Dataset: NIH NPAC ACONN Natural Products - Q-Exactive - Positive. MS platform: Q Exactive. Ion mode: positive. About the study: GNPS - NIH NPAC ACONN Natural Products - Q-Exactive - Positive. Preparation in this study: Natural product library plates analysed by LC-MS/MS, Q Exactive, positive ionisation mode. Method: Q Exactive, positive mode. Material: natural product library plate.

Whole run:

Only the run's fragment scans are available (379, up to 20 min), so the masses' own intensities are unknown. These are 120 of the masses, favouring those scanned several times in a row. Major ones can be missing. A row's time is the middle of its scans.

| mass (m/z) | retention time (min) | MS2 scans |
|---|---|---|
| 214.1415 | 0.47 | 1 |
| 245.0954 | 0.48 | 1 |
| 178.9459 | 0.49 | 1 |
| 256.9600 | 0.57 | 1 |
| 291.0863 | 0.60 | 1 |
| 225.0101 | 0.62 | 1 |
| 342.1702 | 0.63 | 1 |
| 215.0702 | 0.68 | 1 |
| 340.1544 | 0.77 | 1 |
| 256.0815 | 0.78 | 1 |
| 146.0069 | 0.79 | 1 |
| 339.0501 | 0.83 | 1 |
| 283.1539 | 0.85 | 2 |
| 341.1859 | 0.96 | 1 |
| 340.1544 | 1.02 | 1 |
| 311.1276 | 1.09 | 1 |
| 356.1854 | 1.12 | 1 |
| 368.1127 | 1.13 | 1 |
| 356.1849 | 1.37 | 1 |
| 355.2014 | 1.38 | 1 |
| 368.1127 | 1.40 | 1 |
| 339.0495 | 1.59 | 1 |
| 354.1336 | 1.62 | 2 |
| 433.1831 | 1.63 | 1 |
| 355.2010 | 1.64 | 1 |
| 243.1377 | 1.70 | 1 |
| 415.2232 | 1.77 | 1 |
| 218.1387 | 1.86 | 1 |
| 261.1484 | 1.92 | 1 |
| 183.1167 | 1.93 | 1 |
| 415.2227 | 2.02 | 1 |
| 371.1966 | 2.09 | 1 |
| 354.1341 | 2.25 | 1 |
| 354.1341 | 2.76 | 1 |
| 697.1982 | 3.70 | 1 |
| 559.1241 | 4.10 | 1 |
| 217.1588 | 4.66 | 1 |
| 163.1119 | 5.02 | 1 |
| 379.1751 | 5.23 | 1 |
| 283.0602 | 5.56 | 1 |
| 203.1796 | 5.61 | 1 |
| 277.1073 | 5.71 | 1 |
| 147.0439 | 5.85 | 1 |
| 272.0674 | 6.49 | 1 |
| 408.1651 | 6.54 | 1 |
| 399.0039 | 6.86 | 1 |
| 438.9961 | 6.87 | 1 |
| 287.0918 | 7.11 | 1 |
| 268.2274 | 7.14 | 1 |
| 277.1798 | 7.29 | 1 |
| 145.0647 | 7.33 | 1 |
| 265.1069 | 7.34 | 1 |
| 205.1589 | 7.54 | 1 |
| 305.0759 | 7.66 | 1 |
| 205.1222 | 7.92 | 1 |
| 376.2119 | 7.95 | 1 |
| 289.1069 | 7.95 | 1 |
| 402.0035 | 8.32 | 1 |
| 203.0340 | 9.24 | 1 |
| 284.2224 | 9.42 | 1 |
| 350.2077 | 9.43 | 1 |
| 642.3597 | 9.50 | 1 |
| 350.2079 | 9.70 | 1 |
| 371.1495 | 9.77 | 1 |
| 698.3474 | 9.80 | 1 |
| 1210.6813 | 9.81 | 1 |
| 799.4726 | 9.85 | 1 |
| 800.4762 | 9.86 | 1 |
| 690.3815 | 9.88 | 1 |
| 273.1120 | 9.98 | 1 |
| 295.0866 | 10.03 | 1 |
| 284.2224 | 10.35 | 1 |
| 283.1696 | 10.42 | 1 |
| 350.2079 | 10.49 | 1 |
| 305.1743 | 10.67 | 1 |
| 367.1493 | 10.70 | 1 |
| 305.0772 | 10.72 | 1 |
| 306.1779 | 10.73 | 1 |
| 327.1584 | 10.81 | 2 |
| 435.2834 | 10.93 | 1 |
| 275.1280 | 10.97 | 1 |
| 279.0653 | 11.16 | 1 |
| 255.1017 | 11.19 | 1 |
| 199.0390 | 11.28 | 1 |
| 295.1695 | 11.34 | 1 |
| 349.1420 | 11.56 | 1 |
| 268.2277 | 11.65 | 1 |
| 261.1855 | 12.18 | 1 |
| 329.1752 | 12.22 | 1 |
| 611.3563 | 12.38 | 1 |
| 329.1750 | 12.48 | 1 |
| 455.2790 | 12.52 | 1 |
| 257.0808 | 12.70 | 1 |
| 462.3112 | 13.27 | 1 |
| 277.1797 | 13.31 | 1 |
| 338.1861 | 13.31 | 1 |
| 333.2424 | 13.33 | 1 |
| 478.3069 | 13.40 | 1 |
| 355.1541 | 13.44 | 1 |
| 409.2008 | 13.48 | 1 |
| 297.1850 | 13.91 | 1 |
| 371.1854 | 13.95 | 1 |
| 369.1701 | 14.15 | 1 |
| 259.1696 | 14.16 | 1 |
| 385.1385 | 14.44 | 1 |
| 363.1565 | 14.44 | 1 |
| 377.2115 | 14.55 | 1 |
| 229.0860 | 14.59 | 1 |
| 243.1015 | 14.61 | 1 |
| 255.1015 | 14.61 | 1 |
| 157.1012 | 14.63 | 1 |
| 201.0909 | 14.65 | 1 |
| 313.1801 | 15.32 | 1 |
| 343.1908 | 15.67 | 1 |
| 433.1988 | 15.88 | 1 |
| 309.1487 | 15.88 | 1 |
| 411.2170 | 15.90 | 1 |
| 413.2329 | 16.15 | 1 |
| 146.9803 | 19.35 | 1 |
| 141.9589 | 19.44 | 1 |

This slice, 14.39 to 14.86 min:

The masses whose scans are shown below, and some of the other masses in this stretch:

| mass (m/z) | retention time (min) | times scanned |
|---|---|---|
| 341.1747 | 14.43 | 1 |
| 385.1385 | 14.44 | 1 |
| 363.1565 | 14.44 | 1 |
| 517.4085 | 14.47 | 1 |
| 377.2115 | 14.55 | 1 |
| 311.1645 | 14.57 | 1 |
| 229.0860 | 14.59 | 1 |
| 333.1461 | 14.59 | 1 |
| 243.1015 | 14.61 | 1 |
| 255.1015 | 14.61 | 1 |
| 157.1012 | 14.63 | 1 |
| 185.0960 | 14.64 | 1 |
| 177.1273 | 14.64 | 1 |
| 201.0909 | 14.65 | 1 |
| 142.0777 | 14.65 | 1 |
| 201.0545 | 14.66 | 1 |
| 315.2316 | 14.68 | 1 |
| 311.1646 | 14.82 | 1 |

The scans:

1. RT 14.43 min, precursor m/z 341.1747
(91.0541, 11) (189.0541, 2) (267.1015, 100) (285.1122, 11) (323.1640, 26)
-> Level 3: C21H24O4 | [M+H]+ | 2-hydroxy-4-methoxy-3-(3-methylbut-2-enyl)-6-(2-phenylethyl)benzoic acid or isomer | COc1cc(CCc2ccccc2)c(C(=O)O)c(O)c1CC=C(C)C. Compound class: Phenylpropanoids and polyketides > Stilbenes.
Peak assignments: 91.0541 = C7H7+; 189.0541 = C11H9O3+; 267.1015 = C17H15O3+; 285.1122 = C17H17O4+; 323.1640 = C21H23O3+

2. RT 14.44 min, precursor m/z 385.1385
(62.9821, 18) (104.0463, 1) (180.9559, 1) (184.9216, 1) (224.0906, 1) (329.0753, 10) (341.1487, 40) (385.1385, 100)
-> Elutes with scan 1, and together they fit one molecule, C21H24O4, as [M+H]+ there and [M+2Na-H]+ here. From this scan alone: Mass differences fit CO2 to 341.1487, C4H8 to 329.0753. No formula scored well. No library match.

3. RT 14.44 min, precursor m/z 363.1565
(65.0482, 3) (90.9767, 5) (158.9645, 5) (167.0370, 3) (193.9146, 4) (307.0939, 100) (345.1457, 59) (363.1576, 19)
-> Comes out with scan 1, and together they fit one molecule, C21H24O4, as [M+H]+ there and [M+Na]+ here. Without that clue: [M+Na]+ of C21H24O4; a weak lead is COc1cc(CCc2ccccc2)c(C(=O)O)c(O)c1CC=C(C)C or something close to it. (p = 0.67). Likely class: Stilbenes. This ion alone may not settle the call.
Peak assignments: 307.0939 = C17H16NaO4+; 345.1457 = C21H22NaO3+; 363.1576 = C21H24NaO4+ (precursor)

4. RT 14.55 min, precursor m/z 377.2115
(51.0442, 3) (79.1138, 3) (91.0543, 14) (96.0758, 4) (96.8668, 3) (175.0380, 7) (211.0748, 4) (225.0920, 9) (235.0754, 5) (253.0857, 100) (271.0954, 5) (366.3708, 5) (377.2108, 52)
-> Ion formula C25H29O3+; adduct and structure open. (p = 0.99).
Structure candidates for C25H30O4 [M+H-H2O]+, most likely first: CC(C)=CCCC(C)=CCc1c(O)cc(CCc2ccccc2)c(C(=O)O)c1O (0.25); something else (0.75)
Peak assignments: 91.0543 = C7H7+; 175.0380 = C10H7O3+; 211.0748 = C14H11O2+; 235.0754 = C16H11O2+; 253.0857 = C16H13O3+; 377.2108 = C25H29O3+ (precursor)

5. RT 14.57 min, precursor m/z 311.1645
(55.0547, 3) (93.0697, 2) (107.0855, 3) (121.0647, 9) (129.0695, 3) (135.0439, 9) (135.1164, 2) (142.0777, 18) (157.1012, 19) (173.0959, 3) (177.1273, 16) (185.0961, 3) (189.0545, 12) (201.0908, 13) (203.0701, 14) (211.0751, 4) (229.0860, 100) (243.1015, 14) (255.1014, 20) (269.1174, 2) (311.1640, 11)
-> Level 2: 4-ethenyl-4,10-dimethyl-2-(2-methylprop-1-enyl)-2,3-dihydropyrano[3,2-c]chromen-5-one | C20H22O3 | [M+H]+ | C=CC1(C)CC(C=C(C)C)Oc2c1c(=O)oc1cccc(C)c21. Class: Coumarins and derivatives.
Peak assignments: 55.0547 = C4H7+ (piece *C=C(C)C); 93.0697 = C7H9+; 107.0855 = C8H11+; 121.0647 = C8H9O+; 129.0695 = C10H9+; 135.0439 = C8H7O2+; 135.1164 = C10H15+; 142.0777 = C11H10+•; 157.1012 = C12H13+; 173.0959 = C12H13O+; 177.1273 = C12H17O+; 185.0961 = C13H13O+; 189.0545 = C11H9O3+; 201.0908 = C13H13O2+; 203.0701 = C12H11O3+; 211.0751 = C14H11O2+; 229.0860 = C14H13O3+; 243.1015 = C15H15O3+; 255.1014 = C16H15O3+ (piece *C1CC(C)(C=C)c2c(c3c(C)cccc3oc2=O)O1); 269.1174 = C17H17O3+; 311.1640 = C20H23O3+ (precursor)

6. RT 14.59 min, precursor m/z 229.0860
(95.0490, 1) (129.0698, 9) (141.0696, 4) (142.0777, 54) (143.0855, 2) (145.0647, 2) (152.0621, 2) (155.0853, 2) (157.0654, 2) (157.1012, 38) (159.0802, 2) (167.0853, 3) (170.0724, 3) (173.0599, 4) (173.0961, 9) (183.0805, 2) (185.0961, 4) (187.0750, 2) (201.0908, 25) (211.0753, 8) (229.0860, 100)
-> Best ion formula, uncertain: C14H13O3+. The call may need more than this one scan. (p = 0.64).
Peak assignments: 129.0698 = C10H9+; 141.0696 = C11H9+; 142.0777 = C11H10+•; 145.0647 = C10H9O+; 157.1012 = C12H13+; 167.0853 = C13H11+; 173.0599 = C11H9O2+; 173.0961 = C12H13O+; 183.0805 = C13H11O+; 185.0961 = C13H13O+; 201.0908 = C13H13O2+; 211.0753 = C14H11O2+; 229.0860 = C14H13O3+ (precursor)

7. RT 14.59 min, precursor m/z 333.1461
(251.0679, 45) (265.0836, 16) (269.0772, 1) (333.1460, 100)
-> Elutes with scan 5, and the two masses fit one molecule, C20H22O3, as [M+H]+ there and [M+Na]+ here. Going by this scan only: [M+Na]+ of C20H22O3, probably C=CC1(C)CC(C=C(C)C)Oc2c1c(=O)oc1cccc(C)c21. (p = 0.89).
Structure candidates for C20H22O3 [M+Na]+, most likely first: C=CC1(C)CC(C=C(C)C)Oc2c1c(=O)oc1cccc(C)c21 (0.89); something else (0.11)
Peak assignments: 251.0679 = C14H12NaO3+; 265.0836 = C15H14NaO3+; 333.1460 = C20H22NaO3+ (precursor)

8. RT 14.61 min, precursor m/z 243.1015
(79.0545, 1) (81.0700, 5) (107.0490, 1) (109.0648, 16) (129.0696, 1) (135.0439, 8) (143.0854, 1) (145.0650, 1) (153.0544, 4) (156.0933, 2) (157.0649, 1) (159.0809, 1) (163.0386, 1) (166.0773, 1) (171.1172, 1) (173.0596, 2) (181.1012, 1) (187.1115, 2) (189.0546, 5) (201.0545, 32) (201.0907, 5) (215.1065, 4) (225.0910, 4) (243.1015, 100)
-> Ion formula C15H15O3+; adduct and structure open. (p = 1.00). Likely class: Coumarins and derivatives.
Peak assignments: 81.0700 = C6H9+; 109.0648 = C7H9O+; 135.0439 = C8H7O2+; 153.0544 = C8H9O3+; 173.0596 = C11H9O2+; 187.1115 = C13H15O+; 189.0546 = C11H9O3+; 201.0545 = C12H9O3+; 201.0907 = C13H13O2+; 215.1065 = C14H15O2+; 225.0910 = C15H13O2+; 243.1015 = C15H15O3+ (precursor)

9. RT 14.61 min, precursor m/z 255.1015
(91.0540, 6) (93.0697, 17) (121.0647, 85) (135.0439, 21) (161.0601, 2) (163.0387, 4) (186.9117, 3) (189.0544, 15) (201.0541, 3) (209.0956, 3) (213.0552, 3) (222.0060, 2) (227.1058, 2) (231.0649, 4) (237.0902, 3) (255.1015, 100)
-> Ion formula C16H15O3+; adduct and structure open. (p = 0.98).
Peak assignments: 91.0540 = C7H7+; 93.0697 = C7H9+; 121.0647 = C8H9O+; 135.0439 = C8H7O2+; 163.0387 = C9H7O3+; 189.0544 = C11H9O3+; 255.1015 = C16H15O3+ (precursor)

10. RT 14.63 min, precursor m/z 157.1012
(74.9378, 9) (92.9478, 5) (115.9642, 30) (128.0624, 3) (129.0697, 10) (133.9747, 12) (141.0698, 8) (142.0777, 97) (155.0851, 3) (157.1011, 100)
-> Best ion formula, uncertain: C12H13+. (p = 0.57).
Peak assignments: 129.0697 = C10H9+; 141.0698 = C11H9+; 142.0777 = C11H10+•; 157.1011 = C12H13+ (precursor)

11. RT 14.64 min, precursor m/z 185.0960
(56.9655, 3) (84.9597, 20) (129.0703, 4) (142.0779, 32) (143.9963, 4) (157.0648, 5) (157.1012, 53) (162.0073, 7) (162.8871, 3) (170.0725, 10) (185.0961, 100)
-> Ion formula C13H13O+; adduct and structure open. (p = 0.99).
Peak assignments: 129.0703 = C10H9+; 142.0779 = C11H10+•; 157.0648 = C11H9O+; 157.1012 = C12H13+; 170.0725 = C12H10O+•; 185.0961 = C13H13O+ (precursor)

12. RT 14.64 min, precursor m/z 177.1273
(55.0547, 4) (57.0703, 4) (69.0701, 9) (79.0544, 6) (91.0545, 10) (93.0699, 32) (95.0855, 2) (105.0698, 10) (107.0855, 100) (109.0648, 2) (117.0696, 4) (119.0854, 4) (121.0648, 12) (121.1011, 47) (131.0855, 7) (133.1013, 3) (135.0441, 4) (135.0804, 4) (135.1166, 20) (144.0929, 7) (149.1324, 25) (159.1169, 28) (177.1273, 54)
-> Ion formula C12H17O+; adduct and structure open. (p = 1.00).
Peak assignments: 57.0703 = C4H9+; 69.0701 = C5H9+; 79.0544 = C6H7+; 91.0545 = C7H7+; 93.0699 = C7H9+; 105.0698 = C8H9+; 107.0855 = C8H11+; 119.0854 = C9H11+; 121.0648 = C8H9O+; 121.1011 = C9H13+; 131.0855 = C10H11+; 135.1166 = C10H15+; 149.1324 = C11H17+; 159.1169 = C12H15+; 177.1273 = C12H17O+ (precursor)

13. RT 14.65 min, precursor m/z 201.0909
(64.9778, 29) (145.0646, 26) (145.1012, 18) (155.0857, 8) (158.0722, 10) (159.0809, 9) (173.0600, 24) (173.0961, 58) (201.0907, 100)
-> Ion formula C13H13O2+; adduct and structure open. (p = 0.99).
Peak assignments: 145.0646 = C10H9O+; 145.1012 = C11H13+; 155.0857 = C12H11+; 158.0722 = C11H10O+•; 159.0809 = C11H11O+; 173.0600 = C11H9O2+; 173.0961 = C12H13O+; 201.0907 = C13H13O2+ (precursor)

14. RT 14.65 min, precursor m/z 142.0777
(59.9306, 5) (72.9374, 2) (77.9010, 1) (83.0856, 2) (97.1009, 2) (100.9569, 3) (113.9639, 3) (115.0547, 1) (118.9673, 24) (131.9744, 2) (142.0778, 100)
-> No formula scored well. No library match.

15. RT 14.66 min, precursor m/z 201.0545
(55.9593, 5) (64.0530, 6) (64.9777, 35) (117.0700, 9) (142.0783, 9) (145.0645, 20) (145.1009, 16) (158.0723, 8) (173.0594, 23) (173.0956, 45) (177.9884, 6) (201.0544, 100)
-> Best ion formula, uncertain: C12H9O3+. The call may need more than this one scan.

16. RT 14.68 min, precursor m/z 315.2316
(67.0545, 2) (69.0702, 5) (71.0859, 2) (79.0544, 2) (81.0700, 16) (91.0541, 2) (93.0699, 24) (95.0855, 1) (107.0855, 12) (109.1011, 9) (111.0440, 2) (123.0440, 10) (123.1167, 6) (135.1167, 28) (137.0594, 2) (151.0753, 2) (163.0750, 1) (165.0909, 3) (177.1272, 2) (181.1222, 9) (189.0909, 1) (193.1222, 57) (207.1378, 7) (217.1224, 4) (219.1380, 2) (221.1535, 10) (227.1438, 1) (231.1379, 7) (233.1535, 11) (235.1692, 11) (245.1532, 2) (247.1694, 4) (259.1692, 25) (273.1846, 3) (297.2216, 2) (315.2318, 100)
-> Likely formula C21H30O2 ([M+H]+, ion C21H31O2+). (p = 0.94).
Structure candidates for C21H30O2 [M+H]+, most likely first: delta9-Tetrahydrocannabinol, CCCCCc1cc(O)c2c(c1)OC(C)(C)C1CCC(C)=CC21 (0.21); Cannabidiol, C=C(C)C1CCC(C)=CC1c1c(O)cc(CCCCC)cc1O (0.19); Isotetrahydrocannabinol, C=C(C)C1CCC2(C)CC1c1c(O)cc(CCCCC)cc1O2 (0.04); C=C(C)C1CCC=C(C)C1c1c(O)cc(CCCCC)cc1O (0.04); CC=CC1CCC(C)=CC1c1c(O)cc(CCCCC)cc1O (0.04); something else (0.48)
Peak assignments: 69.0702 = C5H9+; 81.0700 = C6H9+; 93.0699 = C7H9+; 107.0855 = C8H11+; 109.1011 = C8H13+; 123.0440 = C7H7O2+; 123.1167 = C9H15+; 135.1167 = C10H15+; 165.0909 = C10H13O2+; 181.1222 = C11H17O2+; 193.1222 = C12H17O2+; 207.1378 = C13H19O2+; 217.1224 = C14H17O2+; 221.1535 = C14H21O2+; 231.1379 = C15H19O2+; 233.1535 = C15H21O2+; 235.1692 = C15H23O2+; 245.1532 = C16H21O2+; 247.1694 = C16H23O2+; 259.1692 = C17H23O2+; 273.1846 = C18H25O2+; 315.2318 = C21H31O2+ (precursor)

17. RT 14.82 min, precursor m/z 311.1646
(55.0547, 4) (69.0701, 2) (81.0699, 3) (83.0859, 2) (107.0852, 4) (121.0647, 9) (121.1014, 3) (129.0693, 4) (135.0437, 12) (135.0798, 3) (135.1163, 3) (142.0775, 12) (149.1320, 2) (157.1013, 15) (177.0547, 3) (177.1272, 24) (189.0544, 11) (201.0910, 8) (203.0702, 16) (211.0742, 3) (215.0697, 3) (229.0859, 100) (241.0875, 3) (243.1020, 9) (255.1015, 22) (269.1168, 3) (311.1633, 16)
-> 4-ethenyl-4,10-dimethyl-2-(2-methylprop-1-enyl)-2,3-dihydropyrano[3,2-c]chromen-5-one, C20H22O3, [M+H]+, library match (level 2). SMILES C=CC1(C)CC(C=C(C)C)Oc2c1c(=O)oc1cccc(C)c21. Belongs to Phenylpropanoids and polyketides > Coumarins and derivatives.
Peak assignments: 55.0547 = C4H7+ (piece *C=C(C)C); 69.0701 = C5H9+; 81.0699 = C6H9+; 83.0859 = C6H11+; 107.0852 = C8H11+; 121.0647 = C8H9O+; 129.0693 = C10H9+; 135.0437 = C8H7O2+; 135.0798 = C9H11O+; 135.1163 = C10H15+; 142.0775 = C11H10+•; 149.1320 = C11H17+; 157.1013 = C12H13+; 177.0547 = C10H9O3+; 177.1272 = C12H17O+; 189.0544 = C11H9O3+; 201.0910 = C13H13O2+; 203.0702 = C12H11O3+; 215.0697 = C13H11O3+; 229.0859 = C14H13O3+; 243.1020 = C15H15O3+; 255.1015 = C16H15O3+ (piece *C1CC(C)(C=C)c2c(c3c(C)cccc3oc2=O)O1); 269.1168 = C17H17O3+; 311.1633 = C20H23O3+ (precursor)

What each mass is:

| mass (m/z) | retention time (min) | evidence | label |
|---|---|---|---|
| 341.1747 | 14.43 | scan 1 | tentatively 2-hydroxy-4-methoxy-3-(3-methylbut-2-enyl)-6-(2-phenylethyl)benzoic acid or an isomer, C21H24O4 [M+H]+ |
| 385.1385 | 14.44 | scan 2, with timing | probably [M+2Na-H]+ of the molecule that gives 341.1747 (C21H24O4) |
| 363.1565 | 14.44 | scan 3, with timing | tentatively COc1cc(CCc2ccccc2)c(C(=O)O)c(O)c1CC=C(C)C or an isomer, C21H24O4 [M+Na]+, though it may just be [M+Na]+ of the molecule that gives 341.1747 (C21H24O4) |
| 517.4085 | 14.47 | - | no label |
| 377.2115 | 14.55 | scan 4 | C25H29O3+ |
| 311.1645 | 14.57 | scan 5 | putatively 4-ethenyl-4,10-dimethyl-2-(2-methylprop-1-enyl)-2,3-dihydropyrano[3,2-c]chromen-5-one, C20H22O3 [M+H]+ |
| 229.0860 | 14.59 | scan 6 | tentatively C14H13O3+ |
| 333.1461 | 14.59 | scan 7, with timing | likely C=CC1(C)CC(C=C(C)C)Oc2c1c(=O)oc1cccc(C)c21, C20H22O3 [M+Na]+, though it may just be [M+Na]+ of the molecule that gives 311.1645 (C20H22O3) |
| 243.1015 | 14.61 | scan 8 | C15H15O3+ |
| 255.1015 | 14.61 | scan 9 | C16H15O3+ |
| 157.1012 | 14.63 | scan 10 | tentatively C12H13+ |
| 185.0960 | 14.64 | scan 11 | C13H13O+ |
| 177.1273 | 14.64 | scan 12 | C12H17O+ |
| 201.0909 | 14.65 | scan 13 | C13H13O2+ |
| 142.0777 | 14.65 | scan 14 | no label |
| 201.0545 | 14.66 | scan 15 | tentatively C12H9O3+ |
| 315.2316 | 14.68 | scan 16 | probably C21H30O2 [M+H]+ |
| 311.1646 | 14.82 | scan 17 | putatively 4-ethenyl-4,10-dimethyl-2-(2-methylprop-1-enyl)-2,3-dihydropyrano[3,2-c]chromen-5-one, C20H22O3 [M+H]+ |

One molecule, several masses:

- At 14.43 min, 2 masses probably come from one molecule, tentatively 2-hydroxy-4-methoxy-3-(3-methylbut-2-enyl)-6-(2-phenylethyl)benzoic acid or an isomer (C21H24O4): 341.1747 [M+H]+ and 385.1385 [M+2Na-H]+.